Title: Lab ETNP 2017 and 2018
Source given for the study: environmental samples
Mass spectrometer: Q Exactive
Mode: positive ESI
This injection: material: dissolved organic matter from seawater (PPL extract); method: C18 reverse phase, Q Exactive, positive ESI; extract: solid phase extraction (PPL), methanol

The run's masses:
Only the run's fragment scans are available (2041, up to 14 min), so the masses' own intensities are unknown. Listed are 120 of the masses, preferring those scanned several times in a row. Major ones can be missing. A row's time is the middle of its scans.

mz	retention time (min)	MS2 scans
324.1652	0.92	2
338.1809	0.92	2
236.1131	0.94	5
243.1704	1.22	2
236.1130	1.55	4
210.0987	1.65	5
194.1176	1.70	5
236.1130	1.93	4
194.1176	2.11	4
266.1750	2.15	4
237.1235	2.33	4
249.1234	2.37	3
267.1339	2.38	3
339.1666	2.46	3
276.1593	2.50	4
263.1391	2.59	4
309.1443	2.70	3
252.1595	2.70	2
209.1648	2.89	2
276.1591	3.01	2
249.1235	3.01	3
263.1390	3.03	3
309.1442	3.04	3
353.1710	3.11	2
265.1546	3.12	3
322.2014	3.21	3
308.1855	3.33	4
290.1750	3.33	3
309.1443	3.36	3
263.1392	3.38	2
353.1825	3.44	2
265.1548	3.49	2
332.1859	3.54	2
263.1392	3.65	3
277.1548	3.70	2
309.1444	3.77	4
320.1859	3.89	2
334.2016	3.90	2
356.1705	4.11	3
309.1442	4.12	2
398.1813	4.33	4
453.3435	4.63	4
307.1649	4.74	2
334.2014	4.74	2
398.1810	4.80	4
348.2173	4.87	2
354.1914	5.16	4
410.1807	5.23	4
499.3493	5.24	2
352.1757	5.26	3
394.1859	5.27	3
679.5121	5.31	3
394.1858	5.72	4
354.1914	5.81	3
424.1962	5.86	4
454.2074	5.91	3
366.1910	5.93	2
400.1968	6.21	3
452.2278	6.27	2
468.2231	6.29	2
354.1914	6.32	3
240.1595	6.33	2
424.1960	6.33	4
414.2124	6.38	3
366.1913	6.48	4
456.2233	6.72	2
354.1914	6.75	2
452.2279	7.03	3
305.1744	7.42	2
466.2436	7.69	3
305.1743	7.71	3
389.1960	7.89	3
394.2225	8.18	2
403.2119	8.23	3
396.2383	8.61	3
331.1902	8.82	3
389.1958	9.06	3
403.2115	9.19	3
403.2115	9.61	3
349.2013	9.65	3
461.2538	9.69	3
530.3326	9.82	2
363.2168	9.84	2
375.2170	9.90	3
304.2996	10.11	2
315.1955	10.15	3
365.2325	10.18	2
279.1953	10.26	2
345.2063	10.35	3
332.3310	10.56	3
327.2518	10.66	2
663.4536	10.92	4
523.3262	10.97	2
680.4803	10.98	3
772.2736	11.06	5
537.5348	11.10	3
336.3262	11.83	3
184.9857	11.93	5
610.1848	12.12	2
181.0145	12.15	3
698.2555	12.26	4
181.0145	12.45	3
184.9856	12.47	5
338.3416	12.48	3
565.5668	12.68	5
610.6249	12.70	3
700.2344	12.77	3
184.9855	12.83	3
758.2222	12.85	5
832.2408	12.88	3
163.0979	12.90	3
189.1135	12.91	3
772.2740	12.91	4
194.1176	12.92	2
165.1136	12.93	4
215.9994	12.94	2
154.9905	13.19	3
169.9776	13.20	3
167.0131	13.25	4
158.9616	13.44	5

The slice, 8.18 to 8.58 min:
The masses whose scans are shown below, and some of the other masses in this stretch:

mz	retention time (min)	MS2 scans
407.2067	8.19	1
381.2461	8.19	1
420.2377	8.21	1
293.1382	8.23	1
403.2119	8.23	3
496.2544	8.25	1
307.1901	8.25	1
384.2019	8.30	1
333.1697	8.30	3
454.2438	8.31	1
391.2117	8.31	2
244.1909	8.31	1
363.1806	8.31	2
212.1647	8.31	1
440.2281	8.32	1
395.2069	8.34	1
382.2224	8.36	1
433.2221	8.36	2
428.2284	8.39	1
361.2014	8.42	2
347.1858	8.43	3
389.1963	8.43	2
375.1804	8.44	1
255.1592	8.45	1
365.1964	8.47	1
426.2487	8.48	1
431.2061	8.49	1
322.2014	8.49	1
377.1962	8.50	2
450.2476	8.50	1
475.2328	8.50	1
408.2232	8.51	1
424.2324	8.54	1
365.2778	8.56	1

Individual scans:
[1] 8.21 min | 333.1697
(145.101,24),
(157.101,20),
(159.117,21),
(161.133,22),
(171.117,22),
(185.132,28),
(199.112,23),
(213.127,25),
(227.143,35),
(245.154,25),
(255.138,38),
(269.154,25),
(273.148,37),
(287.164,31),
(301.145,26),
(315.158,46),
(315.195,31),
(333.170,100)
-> Ion formula C19H25O5+; adduct and structure open.
Annotated peaks: 333.170 = precursor | 315.158 = C19H23O4+ loss of H2O | 287.164 = C18H23O3+ loss of CH2O2 | 273.148 = C17H21O3+ loss of C2H4O2 | 269.154 = C18H21O2+ loss of CH2O2 + H2O | 255.138 = C17H19O2+ loss of C2H6O3 | 245.154 = C16H21O2+ loss of C3H4O3 | 227.143 = C16H19O+ | 213.127 = C15H17O+ | 199.112 = C14H15O+ | 185.132 = C14H17+ | 171.117 = C13H15+ | 161.133 = C12H17+ | 159.117 = C12H15+ | 157.101 = C12H13+ | 145.101 = C11H13+

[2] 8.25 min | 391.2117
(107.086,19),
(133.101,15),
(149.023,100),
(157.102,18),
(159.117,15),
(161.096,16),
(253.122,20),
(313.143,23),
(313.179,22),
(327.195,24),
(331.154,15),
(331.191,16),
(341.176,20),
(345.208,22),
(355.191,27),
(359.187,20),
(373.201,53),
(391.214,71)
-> Ion formula C22H31O6+; adduct and structure open. Likely class: Prenol lipids.
Annotated peaks: 391.214 = precursor | 373.201 = C22H29O5+ loss of H2O | 355.191 = C22H27O4+ loss of 2 H2O | 331.191 = C20H27O4+ loss of C2H4O2 | 331.154 = C19H23O5+ loss of C3H8O | 327.195 = C21H27O3+ loss of CH2O2 + H2O | 313.179 = C20H25O3+ loss of C2H6O3 | 313.143 = C19H21O4+ | 161.096 = C11H13O+ | 159.117 = C12H15+ | 157.102 = C12H13+ | 149.023 = C8H5O3+ | 133.101 = C10H13+ | 107.086 = C8H11+

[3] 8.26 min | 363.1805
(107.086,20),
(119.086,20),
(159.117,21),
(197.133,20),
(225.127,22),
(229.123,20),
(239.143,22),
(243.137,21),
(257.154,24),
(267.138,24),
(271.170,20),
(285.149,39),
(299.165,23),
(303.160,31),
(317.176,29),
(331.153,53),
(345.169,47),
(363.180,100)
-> Ion formula C20H27O6+; adduct and structure open.
Annotated peaks: 363.180 = precursor | 345.169 = C20H25O5+ loss of H2O | 331.153 = C19H23O5+ loss of CH4O | 303.160 = C18H23O4+ loss of C2H4O2 | 299.165 = C19H23O3+ loss of CH2O2 + H2O | 285.149 = C18H21O3+ loss of C2H6O3 | 271.170 = C18H23O2+ loss of C2H4O4 | 267.138 = C18H19O2+ | 257.154 = C17H21O2+ | 243.137 = C16H19O2+ | 239.143 = C17H19O+ | 229.123 = C15H17O2+ | 225.127 = C16H17O+ | 197.133 = C15H17+ | 159.117 = C12H15+ | 119.086 = C9H11+ | 107.086 = C8H11+

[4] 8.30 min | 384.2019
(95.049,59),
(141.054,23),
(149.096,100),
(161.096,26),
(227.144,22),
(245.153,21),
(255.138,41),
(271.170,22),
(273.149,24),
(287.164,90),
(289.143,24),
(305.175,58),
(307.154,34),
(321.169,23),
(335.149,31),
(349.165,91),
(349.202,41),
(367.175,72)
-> Likely formula C19H26O7 ([M+NH4]+, ion C19H30NO7+).
Annotated peaks: 367.175 = C19H27O7+ loss of NH3 | 349.165 = C19H25O6+ loss of H2O + NH3 | 335.149 = C18H23O6+ | 321.169 = C18H25O5+ loss of CH5NO2 | 307.154 = C17H23O5+ loss of C2H7NO2 | 305.175 = C18H25O4+ loss of CH5NO3 | 289.143 = C17H21O4+ | 287.164 = C18H23O3+ | 273.149 = C17H21O3+ | 271.170 = C18H23O2+ | 255.138 = C17H19O2+ | 245.153 = C16H21O2+ | 227.144 = C16H19O+ | 161.096 = C11H13O+ | 149.096 = C10H13O+ | 141.054 = C7H9O3+ | 95.049 = C6H7O+

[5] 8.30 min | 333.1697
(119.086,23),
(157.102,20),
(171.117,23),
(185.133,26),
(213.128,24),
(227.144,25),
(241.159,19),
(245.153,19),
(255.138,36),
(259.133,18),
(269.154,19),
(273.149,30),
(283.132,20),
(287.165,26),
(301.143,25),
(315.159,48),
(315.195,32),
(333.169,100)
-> Ion formula C19H25O5+; adduct and structure open.
Annotated peaks: 333.169 = precursor | 315.159 = C19H23O4+ loss of H2O | 301.143 = C18H21O4+ loss of CH4O | 283.132 = C18H19O3+ | 273.149 = C17H21O3+ loss of C2H4O2 | 269.154 = C18H21O2+ loss of CH2O2 + H2O | 259.133 = C16H19O3+ loss of C3H6O2 | 255.138 = C17H19O2+ loss of C2H6O3 | 245.153 = C16H21O2+ loss of C3H4O3 | 241.159 = C17H21O+ loss of C2H4O4 | 227.144 = C16H19O+ | 213.128 = C15H17O+ | 185.133 = C14H17+ | 171.117 = C13H15+ | 157.102 = C12H13+ | 119.086 = C9H11+

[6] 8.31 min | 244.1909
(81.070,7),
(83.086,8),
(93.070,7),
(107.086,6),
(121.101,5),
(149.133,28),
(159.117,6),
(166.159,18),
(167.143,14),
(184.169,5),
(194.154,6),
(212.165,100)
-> Likely formula C13H25NO3 ([M+H]+, ion C13H26NO3+). Likely class: Fatty Acyls.
Annotated peaks: 212.165 = C12H22NO2+ loss of CH4O | 194.154 = C12H20NO+ | 184.169 = C11H22NO+ loss of C2H4O2 | 167.143 = C11H19O+ loss of C2H7NO2 | 166.159 = C11H20N+ loss of C2H6O3 | 159.117 = C12H15+ | 149.133 = C11H17+ | 121.101 = C9H13+ | 107.086 = C8H11+ | 93.070 = C7H9+ | 83.086 = C6H11+ | 81.070 = C6H9+

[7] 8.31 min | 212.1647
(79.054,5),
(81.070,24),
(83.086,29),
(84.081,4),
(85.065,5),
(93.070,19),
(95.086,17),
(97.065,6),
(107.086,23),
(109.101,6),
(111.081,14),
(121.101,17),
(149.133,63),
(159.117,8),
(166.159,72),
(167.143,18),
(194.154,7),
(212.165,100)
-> Ion formula C12H22NO2+; adduct and structure open.
Annotated peaks: 212.165 = precursor | 194.154 = C12H20NO+ loss of H2O | 167.143 = C11H19O+ loss of CH3NO | 166.159 = C11H20N+ loss of CH2O2 | 159.117 = C12H15+ loss of 2 H2O + NH3 | 149.133 = C11H17+ loss of CH5NO2 | 121.101 = C9H13+ loss of C3H9NO2 | 111.081 = C7H11O+ | 109.101 = C8H13+ | 107.086 = C8H11+ | 97.065 = C6H9O+ | 95.086 = C7H11+ | 93.070 = C7H9+ | 85.065 = C5H9O+ | 84.081 = C5H10N+ | 83.086 = C6H11+ | 81.070 = C6H9+ | 79.054 = C6H7+

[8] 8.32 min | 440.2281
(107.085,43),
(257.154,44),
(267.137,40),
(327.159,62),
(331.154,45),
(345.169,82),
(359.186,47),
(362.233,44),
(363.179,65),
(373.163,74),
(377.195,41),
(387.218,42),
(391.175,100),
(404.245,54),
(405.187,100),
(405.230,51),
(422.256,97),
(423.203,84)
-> Ion formula C22H34NO8+; adduct and structure open.
Annotated peaks: 423.203 = C22H31O8+ loss of NH3 | 391.175 = C21H27O7+ | 377.195 = C21H29O6+ loss of CH5NO2 | 363.179 = C20H27O6+ loss of C2H7NO2 | 362.233 = C21H32NO4+ loss of CH2O4 | 359.186 = C21H27O5+ | 345.169 = C20H25O5+ | 331.154 = C19H23O5+ | 327.159 = C20H23O4+ | 257.154 = C17H21O2+ | 107.085 = C8H11+

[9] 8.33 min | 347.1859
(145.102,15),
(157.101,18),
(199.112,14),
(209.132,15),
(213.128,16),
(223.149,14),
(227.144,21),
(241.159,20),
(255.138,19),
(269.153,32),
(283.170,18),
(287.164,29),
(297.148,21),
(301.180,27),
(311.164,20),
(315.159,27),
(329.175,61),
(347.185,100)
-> Ion formula C20H27O5+; adduct and structure open.
Annotated peaks: 347.185 = precursor | 329.175 = C20H25O4+ loss of H2O | 315.159 = C19H23O4+ loss of CH4O | 311.164 = C20H23O3+ loss of 2 H2O | 301.180 = C19H25O3+ loss of CH2O2 | 297.148 = C19H21O3+ | 287.164 = C18H23O3+ loss of C2H4O2 | 283.170 = C19H23O2+ loss of CH2O2 + H2O | 269.153 = C18H21O2+ loss of C2H6O3 | 255.138 = C17H19O2+ loss of C3H8O3 | 241.159 = C17H21O+ | 227.144 = C16H19O+ | 223.149 = C17H19+ | 213.128 = C15H17O+ | 209.132 = C16H17+ | 199.112 = C14H15O+ | 157.101 = C12H13+ | 145.102 = C11H13+

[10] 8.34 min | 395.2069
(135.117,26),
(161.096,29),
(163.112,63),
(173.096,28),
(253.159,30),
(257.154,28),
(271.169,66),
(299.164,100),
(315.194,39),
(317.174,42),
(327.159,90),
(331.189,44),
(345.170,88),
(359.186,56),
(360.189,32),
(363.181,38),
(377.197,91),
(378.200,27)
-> Likely formula C21H30O7 ([M+H]+, ion C21H31O7+).
Annotated peaks: 377.197 = C21H29O6+ loss of H2O | 363.181 = C20H27O6+ loss of CH4O | 359.186 = C21H27O5+ loss of 2 H2O | 345.170 = C20H25O5+ | 331.189 = C20H27O4+ loss of CH2O2 + H2O | 327.159 = C20H23O4+ | 317.174 = C19H25O4+ loss of C2H6O3 | 299.164 = C19H23O3+ | 271.169 = C18H23O2+ | 257.154 = C17H21O2+ | 253.159 = C18H21O+ | 173.096 = C12H13O+ | 163.112 = C11H15O+ | 161.096 = C11H13O+ | 135.117 = C10H15+

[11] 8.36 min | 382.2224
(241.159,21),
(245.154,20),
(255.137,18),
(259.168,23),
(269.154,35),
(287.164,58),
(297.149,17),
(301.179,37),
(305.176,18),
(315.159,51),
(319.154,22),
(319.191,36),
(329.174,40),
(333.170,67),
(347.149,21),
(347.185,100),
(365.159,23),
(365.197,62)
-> Likely formula C20H28O6 ([M+NH4]+, ion C20H32NO6+).
Annotated peaks: 365.197 = C20H29O6+ loss of NH3 | 347.185 = C20H27O5+ loss of H2O + NH3 | 333.170 = C19H25O5+ | 329.174 = C20H25O4+ loss of 2 H2O + NH3 | 319.191 = C19H27O4+ loss of CH5NO2 | 319.154 = C18H23O5+ | 315.159 = C19H23O4+ | 305.176 = C18H25O4+ loss of C2H7NO2 | 301.179 = C19H25O3+ | 297.149 = C19H21O3+ | 287.164 = C18H23O3+ | 269.154 = C18H21O2+ | 255.137 = C17H19O2+ | 245.154 = C16H21O2+ | 241.159 = C17H21O+

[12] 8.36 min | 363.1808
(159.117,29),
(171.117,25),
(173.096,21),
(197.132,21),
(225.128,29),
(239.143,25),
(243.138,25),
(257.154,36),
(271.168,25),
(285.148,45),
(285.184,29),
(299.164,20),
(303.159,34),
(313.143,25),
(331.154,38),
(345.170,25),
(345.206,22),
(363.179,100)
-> Ion formula C20H27O6+; adduct and structure open.
Annotated peaks: 363.179 = precursor | 345.170 = C20H25O5+ loss of H2O | 331.154 = C19H23O5+ loss of CH4O | 313.143 = C19H21O4+ | 303.159 = C18H23O4+ loss of C2H4O2 | 299.164 = C19H23O3+ loss of CH2O2 + H2O | 285.184 = C19H25O2+ loss of CH2O4 | 285.148 = C18H21O3+ loss of C2H6O3 | 257.154 = C17H21O2+ | 243.138 = C16H19O2+ | 239.143 = C17H19O+ | 225.128 = C16H17O+ | 197.132 = C15H17+ | 173.096 = C12H13O+ | 171.117 = C13H15+ | 159.117 = C12H15+

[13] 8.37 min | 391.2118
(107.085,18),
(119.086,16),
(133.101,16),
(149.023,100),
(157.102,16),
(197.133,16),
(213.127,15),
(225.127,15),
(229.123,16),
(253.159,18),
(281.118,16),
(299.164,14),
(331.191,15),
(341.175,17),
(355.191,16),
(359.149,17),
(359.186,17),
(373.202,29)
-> Ion formula C22H31O6+; adduct and structure open.
Annotated peaks: 359.186 = C21H27O5+ loss of CH4O | 355.191 = C22H27O4+ loss of 2 H2O | 341.175 = C21H25O4+ | 331.191 = C20H27O4+ loss of C2H4O2 | 299.164 = C19H23O3+ loss of C3H8O3 | 253.159 = C18H21O+ | 229.123 = C15H17O2+ | 225.127 = C16H17O+ | 213.127 = C15H17O+ | 197.133 = C15H17+ | 157.102 = C12H13+ | 149.023 = C8H5O3+ | 133.101 = C10H13+ | 119.086 = C9H11+ | 107.085 = C8H11+

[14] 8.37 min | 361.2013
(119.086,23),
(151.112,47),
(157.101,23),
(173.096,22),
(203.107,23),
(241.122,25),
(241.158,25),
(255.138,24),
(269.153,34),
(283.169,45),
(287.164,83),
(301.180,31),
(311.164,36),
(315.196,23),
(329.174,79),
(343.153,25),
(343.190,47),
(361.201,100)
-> Ion formula C21H29O5+; adduct and structure open.
Annotated peaks: 361.201 = precursor | 343.190 = C21H27O4+ loss of H2O | 329.174 = C20H25O4+ loss of CH4O | 315.196 = C20H27O3+ loss of CH2O2 | 311.164 = C20H23O3+ | 301.180 = C19H25O3+ loss of C2H4O2 | 287.164 = C18H23O3+ loss of C3H6O2 | 283.169 = C19H23O2+ loss of C2H6O3 | 269.153 = C18H21O2+ loss of C3H8O3 | 255.138 = C17H19O2+ | 241.158 = C17H21O+ | 241.122 = C16H17O2+ | 203.107 = C13H15O2+ | 173.096 = C12H13O+ | 157.101 = C12H13+ | 151.112 = C10H15O+ | 119.086 = C9H11+

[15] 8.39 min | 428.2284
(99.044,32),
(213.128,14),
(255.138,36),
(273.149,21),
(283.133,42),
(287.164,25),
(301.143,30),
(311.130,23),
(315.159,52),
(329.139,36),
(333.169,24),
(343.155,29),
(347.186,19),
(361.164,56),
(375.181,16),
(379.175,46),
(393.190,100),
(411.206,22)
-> Likely formula C21H30O8 ([M+NH4]+, ion C21H34NO8+).
Annotated peaks: 393.190 = C21H29O7+ loss of H2O + NH3 | 379.175 = C20H27O7+ | 375.181 = C21H27O6+ loss of 2 H2O + NH3 | 361.164 = C20H25O6+ | 347.186 = C20H27O5+ | 343.155 = C20H23O5+ | 333.169 = C19H25O5+ | 329.139 = C19H21O5+ | 315.159 = C19H23O4+ | 301.143 = C18H21O4+ | 287.164 = C18H23O3+ | 283.133 = C18H19O3+ | 213.128 = C15H17O+ | 99.044 = C5H7O2+

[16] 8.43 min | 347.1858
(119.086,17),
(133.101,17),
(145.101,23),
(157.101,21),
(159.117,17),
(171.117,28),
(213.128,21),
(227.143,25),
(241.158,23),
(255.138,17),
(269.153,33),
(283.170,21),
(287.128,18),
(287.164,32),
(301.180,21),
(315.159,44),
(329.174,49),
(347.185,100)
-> Ion formula C20H27O5+; adduct and structure open.
Annotated peaks: 347.185 = precursor | 329.174 = C20H25O4+ loss of H2O | 315.159 = C19H23O4+ loss of CH4O | 301.180 = C19H25O3+ loss of CH2O2 | 287.164 = C18H23O3+ loss of C2H4O2 | 287.128 = C17H19O4+ loss of C3H8O | 283.170 = C19H23O2+ loss of CH2O2 + H2O | 269.153 = C18H21O2+ loss of C2H6O3 | 255.138 = C17H19O2+ loss of C3H8O3 | 241.158 = C17H21O+ | 227.143 = C16H19O+ | 213.128 = C15H17O+ | 171.117 = C13H15+ | 159.117 = C12H15+ | 157.101 = C12H13+ | 145.101 = C11H13+ | 133.101 = C10H13+ | 119.086 = C9H11+

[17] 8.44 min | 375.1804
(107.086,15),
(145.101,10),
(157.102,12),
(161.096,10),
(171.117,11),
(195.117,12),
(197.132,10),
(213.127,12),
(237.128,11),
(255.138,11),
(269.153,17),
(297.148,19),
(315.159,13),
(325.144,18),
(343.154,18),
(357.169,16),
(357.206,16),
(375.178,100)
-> Ion formula C21H27O6+; adduct and structure open.
Annotated peaks: 375.178 = precursor | 357.169 = C21H25O5+ loss of H2O | 343.154 = C20H23O5+ loss of CH4O | 325.144 = C20H21O4+ | 315.159 = C19H23O4+ loss of C2H4O2 | 297.148 = C19H21O3+ loss of C2H6O3 | 269.153 = C18H21O2+ | 255.138 = C17H19O2+ | 237.128 = C17H17O+ | 213.127 = C15H17O+ | 197.132 = C15H17+ | 195.117 = C15H15+ | 171.117 = C13H15+ | 161.096 = C11H13O+ | 157.102 = C12H13+ | 145.101 = C11H13+ | 107.086 = C8H11+

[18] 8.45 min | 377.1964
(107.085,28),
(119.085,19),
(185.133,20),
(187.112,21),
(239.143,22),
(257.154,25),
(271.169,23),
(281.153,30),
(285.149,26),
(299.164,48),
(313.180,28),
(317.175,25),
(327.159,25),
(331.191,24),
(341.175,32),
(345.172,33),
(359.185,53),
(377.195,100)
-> Ion formula C21H29O6+; adduct and structure open.
Annotated peaks: 377.195 = precursor | 359.185 = C21H27O5+ loss of H2O | 341.175 = C21H25O4+ loss of 2 H2O | 331.191 = C20H27O4+ loss of CH2O2 | 327.159 = C20H23O4+ | 317.175 = C19H25O4+ loss of C2H4O2 | 313.180 = C20H25O3+ loss of CH2O2 + H2O | 299.164 = C19H23O3+ loss of C2H6O3 | 285.149 = C18H21O3+ loss of C3H8O3 | 281.153 = C19H21O2+ | 271.169 = C18H23O2+ | 257.154 = C17H21O2+ | 239.143 = C17H19O+ | 187.112 = C13H15O+ | 185.133 = C14H17+ | 119.085 = C9H11+ | 107.085 = C8H11+

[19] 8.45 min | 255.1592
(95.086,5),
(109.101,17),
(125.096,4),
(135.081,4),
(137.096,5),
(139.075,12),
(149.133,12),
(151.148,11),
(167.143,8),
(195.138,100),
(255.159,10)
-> Ion formula C14H23O4+; adduct and structure open.
Annotated peaks: 255.159 = precursor | 195.138 = C12H19O2+ loss of C2H4O2 | 167.143 = C11H19O+ loss of C3H4O3 | 151.148 = C11H19+ | 149.133 = C11H17+ | 139.075 = C8H11O2+ | 137.096 = C9H13O+ | 135.081 = C9H11O+ | 125.096 = C8H13O+ | 109.101 = C8H13+ | 95.086 = C7H11+

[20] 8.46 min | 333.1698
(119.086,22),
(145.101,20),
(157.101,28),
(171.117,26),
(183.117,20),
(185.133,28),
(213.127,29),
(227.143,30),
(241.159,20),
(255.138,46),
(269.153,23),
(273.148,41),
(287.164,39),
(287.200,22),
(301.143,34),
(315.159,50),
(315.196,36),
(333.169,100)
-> Ion formula C19H25O5+; adduct and structure open.
Annotated peaks: 333.169 = precursor | 315.159 = C19H23O4+ loss of H2O | 301.143 = C18H21O4+ loss of CH4O | 287.164 = C18H23O3+ loss of CH2O2 | 273.148 = C17H21O3+ loss of C2H4O2 | 269.153 = C18H21O2+ loss of CH2O2 + H2O | 255.138 = C17H19O2+ loss of C2H6O3 | 241.159 = C17H21O+ loss of C2H4O4 | 227.143 = C16H19O+ | 213.127 = C15H17O+ | 185.133 = C14H17+ | 183.117 = C14H15+ | 171.117 = C13H15+ | 157.101 = C12H13+ | 145.101 = C11H13+ | 119.086 = C9H11+

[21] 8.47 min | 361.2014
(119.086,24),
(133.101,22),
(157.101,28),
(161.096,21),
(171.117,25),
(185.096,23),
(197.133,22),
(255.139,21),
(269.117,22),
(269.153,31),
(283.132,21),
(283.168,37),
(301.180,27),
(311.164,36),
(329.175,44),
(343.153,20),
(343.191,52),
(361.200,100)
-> Ion formula C21H29O5+; adduct and structure open.
Annotated peaks: 361.200 = precursor | 343.191 = C21H27O4+ loss of H2O | 329.175 = C20H25O4+ loss of CH4O | 311.164 = C20H23O3+ | 301.180 = C19H25O3+ loss of C2H4O2 | 283.132 = C18H19O3+ | 269.153 = C18H21O2+ loss of C3H8O3 | 255.139 = C17H19O2+ | 197.133 = C15H17+ | 185.096 = C13H13O+ | 171.117 = C13H15+ | 161.096 = C11H13O+ | 157.101 = C12H13+ | 133.101 = C10H13+ | 119.086 = C9H11+

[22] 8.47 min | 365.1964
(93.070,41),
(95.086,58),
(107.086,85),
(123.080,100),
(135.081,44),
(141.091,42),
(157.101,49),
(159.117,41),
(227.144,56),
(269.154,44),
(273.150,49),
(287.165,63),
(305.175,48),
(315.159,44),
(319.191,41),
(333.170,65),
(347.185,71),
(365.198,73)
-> Ion formula C20H29O6+; adduct and structure open.
Annotated peaks: 365.198 = precursor | 347.185 = C20H27O5+ loss of H2O | 333.170 = C19H25O5+ loss of CH4O | 319.191 = C19H27O4+ loss of CH2O2 | 315.159 = C19H23O4+ | 305.175 = C18H25O4+ loss of C2H4O2 | 287.165 = C18H23O3+ loss of C2H6O3 | 269.154 = C18H21O2+ | 227.144 = C16H19O+ | 159.117 = C12H15+ | 157.101 = C12H13+ | 141.091 = C8H13O2+ | 135.081 = C9H11O+ | 123.080 = C8H11O+ | 107.086 = C8H11+ | 95.086 = C7H11+ | 93.070 = C7H9+

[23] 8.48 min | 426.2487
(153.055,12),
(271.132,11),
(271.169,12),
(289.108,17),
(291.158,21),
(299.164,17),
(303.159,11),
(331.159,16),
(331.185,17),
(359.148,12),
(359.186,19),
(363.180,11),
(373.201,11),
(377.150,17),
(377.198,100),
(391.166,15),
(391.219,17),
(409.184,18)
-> Likely formula C22H32O7 ([M+NH4]+, ion C22H36NO7+).

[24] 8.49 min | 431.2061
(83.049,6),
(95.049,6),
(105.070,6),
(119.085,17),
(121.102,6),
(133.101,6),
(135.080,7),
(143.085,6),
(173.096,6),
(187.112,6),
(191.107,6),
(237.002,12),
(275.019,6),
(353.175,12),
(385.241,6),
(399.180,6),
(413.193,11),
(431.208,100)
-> Ion formula C24H31O7+; adduct and structure open.
Annotated peaks: 431.208 = precursor | 399.180 = C23H27O6+ loss of CH4O | 353.175 = C22H25O4+ loss of C2H6O3 | 275.019 = C13H7O7+ | 191.107 = C12H15O2+ | 187.112 = C13H15O+ | 173.096 = C12H13O+ | 143.085 = C11H11+ | 135.080 = C9H11O+ | 133.101 = C10H13+ | 121.102 = C9H13+ | 119.085 = C9H11+ | 105.070 = C8H9+ | 95.049 = C6H7O+ | 83.049 = C5H7O+
Candidates for C24H30O7 [M+H]+, with the chance of each: 0.08 Terretonin C, C=C1CC2(O)C3(C)CCC(=O)C(C)(C)C3=C(O)C(=O)C2(C)C2C(=O)OC(C)C(=O)C12C | 0.06 CC1OC2OC(=O)C3(C)CC4=C(CO)C5=C(CCC4(C)C(C1=O)C23)C(C)(C)OC(=O)C5 | 0.05 COC(=O)C1C(O)C2=CC(=O)CCC2(C)C23OC2CC2(C)C(CCC24CCC(=O)O4)C13 | 0.81 something else

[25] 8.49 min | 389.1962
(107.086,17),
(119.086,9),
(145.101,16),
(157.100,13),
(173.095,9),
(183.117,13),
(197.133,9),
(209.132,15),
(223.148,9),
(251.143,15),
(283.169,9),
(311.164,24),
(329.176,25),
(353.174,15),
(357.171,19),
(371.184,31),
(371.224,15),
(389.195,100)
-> Ion formula C22H29O6+; adduct and structure open.
Annotated peaks: 389.195 = precursor | 371.184 = C22H27O5+ loss of H2O | 357.171 = C21H25O5+ loss of CH4O | 353.174 = C22H25O4+ loss of 2 H2O | 329.176 = C20H25O4+ loss of C2H4O2 | 311.164 = C20H23O3+ loss of C2H6O3 | 283.169 = C19H23O2+ | 251.143 = C18H19O+ | 223.148 = C17H19+ | 209.132 = C16H17+ | 197.133 = C15H17+ | 183.117 = C14H15+ | 173.095 = C12H13O+ | 157.100 = C12H13+ | 145.101 = C11H13+ | 119.086 = C9H11+ | 107.086 = C8H11+

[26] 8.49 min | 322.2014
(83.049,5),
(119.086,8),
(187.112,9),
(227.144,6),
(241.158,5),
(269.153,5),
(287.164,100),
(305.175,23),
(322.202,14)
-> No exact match. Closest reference: Psilostachyin B, C=C1C(=O)OC2C1CCC(C)=C1CCC(=O)OC12C ([M+NH4]+ 280.1543), shifted by +42.0470 (+C3H6). Likely C18H24O4, observed as [M+NH4]+. The scaffold is a hypothesis.
Annotated peaks: 322.202 = precursor | 305.175 = C18H25O4+ loss of NH3 | 287.164 = C18H23O3+ loss of H2O + NH3 | 269.153 = C18H21O2+ loss of 2 H2O + NH3 | 241.158 = C17H21O+ | 227.144 = C16H19O+ | 187.112 = C13H15O+ | 119.086 = C9H11+

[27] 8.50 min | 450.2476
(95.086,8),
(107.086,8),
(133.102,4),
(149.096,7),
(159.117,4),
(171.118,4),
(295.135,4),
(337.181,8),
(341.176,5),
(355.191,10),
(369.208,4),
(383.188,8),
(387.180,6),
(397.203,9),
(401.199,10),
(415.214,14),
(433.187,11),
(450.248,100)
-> Fragments with one fitting formula: 149.096 C10H13O+, 133.102 C10H13+, 107.086 C8H11+, 95.086 C7H11+.

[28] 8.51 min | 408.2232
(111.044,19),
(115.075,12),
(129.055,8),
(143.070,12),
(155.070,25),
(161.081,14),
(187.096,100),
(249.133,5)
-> Likely formula C18H30O9 ([M+NH4]+, ion C18H34NO9+). Likely class: Carboxylic acids and derivatives.
Annotated peaks: 249.133 = C11H21O6+ | 187.096 = C9H15O4+ | 161.081 = C7H13O4+ | 155.070 = C8H11O3+ | 143.070 = C7H11O3+ | 129.055 = C6H9O3+ | 115.075 = C6H11O2+ | 111.044 = C6H7O2+
Candidates for C18H30O9 [M+NH4]+, with the chance of each: 0.16 COC(=O)CCCCC(=O)OCCOCCOC(=O)CCCCC(=O)OC (in silico) | 0.05 CCCC(C(=O)OC)C(=O)OCCOCCOC(=O)C(CCC)C(=O)OC | 0.05 COC(=O)C(C(=O)OCCOCCOC(=O)C(C(=O)OC)C(C)C)C(C)C | 0.74 something else

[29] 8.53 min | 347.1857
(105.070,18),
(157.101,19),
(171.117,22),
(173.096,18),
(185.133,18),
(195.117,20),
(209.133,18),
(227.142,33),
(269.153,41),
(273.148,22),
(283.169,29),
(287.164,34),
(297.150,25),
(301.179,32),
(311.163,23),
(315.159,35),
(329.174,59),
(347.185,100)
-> Ion formula C20H27O5+; adduct and structure open.
Annotated peaks: 347.185 = precursor | 329.174 = C20H25O4+ loss of H2O | 315.159 = C19H23O4+ loss of CH4O | 301.179 = C19H25O3+ loss of CH2O2 | 287.164 = C18H23O3+ loss of C2H4O2 | 283.169 = C19H23O2+ loss of CH2O2 + H2O | 273.148 = C17H21O3+ loss of C3H6O2 | 269.153 = C18H21O2+ loss of C2H6O3 | 227.142 = C16H19O+ | 209.133 = C16H17+ | 195.117 = C15H15+ | 185.133 = C14H17+ | 173.096 = C12H13O+ | 171.117 = C13H15+ | 157.101 = C12H13+ | 105.070 = C8H9+

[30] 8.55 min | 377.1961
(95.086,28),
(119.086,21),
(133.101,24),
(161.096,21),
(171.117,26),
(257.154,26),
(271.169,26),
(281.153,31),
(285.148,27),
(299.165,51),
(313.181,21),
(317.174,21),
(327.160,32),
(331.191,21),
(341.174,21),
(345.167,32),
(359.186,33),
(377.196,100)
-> Likely formula C21H28O6 ([M+H]+, ion C21H29O6+). Likely class: Prenol lipids.
Annotated peaks: 377.196 = precursor | 359.186 = C21H27O5+ loss of H2O | 341.174 = C21H25O4+ loss of 2 H2O | 331.191 = C20H27O4+ loss of CH2O2 | 327.160 = C20H23O4+ | 317.174 = C19H25O4+ loss of C2H4O2 | 313.181 = C20H25O3+ loss of CH2O2 + H2O | 299.165 = C19H23O3+ loss of C2H6O3 | 285.148 = C18H21O3+ loss of C3H8O3 | 281.153 = C19H21O2+ | 271.169 = C18H23O2+ | 257.154 = C17H21O2+ | 171.117 = C13H15+ | 161.096 = C11H13O+ | 133.101 = C10H13+ | 119.086 = C9H11+ | 95.086 = C7H11+

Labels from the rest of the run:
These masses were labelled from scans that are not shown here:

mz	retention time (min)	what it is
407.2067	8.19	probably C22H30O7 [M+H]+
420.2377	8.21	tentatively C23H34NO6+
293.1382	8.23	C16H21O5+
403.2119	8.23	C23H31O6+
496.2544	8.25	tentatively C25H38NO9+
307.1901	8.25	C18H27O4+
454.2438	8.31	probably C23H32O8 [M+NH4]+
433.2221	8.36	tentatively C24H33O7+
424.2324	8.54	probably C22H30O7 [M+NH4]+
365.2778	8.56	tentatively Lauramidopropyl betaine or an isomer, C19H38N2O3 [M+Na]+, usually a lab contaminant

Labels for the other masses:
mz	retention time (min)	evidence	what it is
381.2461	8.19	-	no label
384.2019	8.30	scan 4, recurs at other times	probably C19H26O7 [M+NH4]+ (perhaps background, or a peak's tail)
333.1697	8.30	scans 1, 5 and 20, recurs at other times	C19H25O5+ (perhaps background, or a peak's tail)
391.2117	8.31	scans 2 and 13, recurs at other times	C22H31O6+ (perhaps background, or a peak's tail)
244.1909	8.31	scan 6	probably C13H25NO3 [M+H]+
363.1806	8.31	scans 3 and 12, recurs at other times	C20H27O6+ (perhaps background, or a peak's tail)
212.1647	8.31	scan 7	C12H22NO2+
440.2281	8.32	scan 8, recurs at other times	C22H34NO8+ (perhaps background, or a peak's tail)
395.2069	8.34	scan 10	probably C21H30O7 [M+H]+
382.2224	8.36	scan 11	probably C20H28O6 [M+NH4]+
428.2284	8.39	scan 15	probably C21H30O8 [M+NH4]+
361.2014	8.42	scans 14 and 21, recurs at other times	C21H29O5+ (perhaps background, or a peak's tail)
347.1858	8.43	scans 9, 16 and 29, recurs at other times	C20H27O5+ (perhaps background, or a peak's tail)
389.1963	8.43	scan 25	C22H29O6+
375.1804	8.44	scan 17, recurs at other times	C21H27O6+ (perhaps background, or a peak's tail)
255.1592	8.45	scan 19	C14H23O4+
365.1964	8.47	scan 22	C20H29O6+
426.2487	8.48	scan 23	probably C22H32O7 [M+NH4]+
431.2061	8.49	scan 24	C24H31O7+
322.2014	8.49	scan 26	probably C18H24O4 [M+NH4]+
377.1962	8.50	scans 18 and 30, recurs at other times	probably C21H28O6 [M+H]+ (perhaps background, or a peak's tail)
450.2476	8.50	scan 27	no label
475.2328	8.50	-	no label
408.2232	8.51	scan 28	probably C18H30O9 [M+NH4]+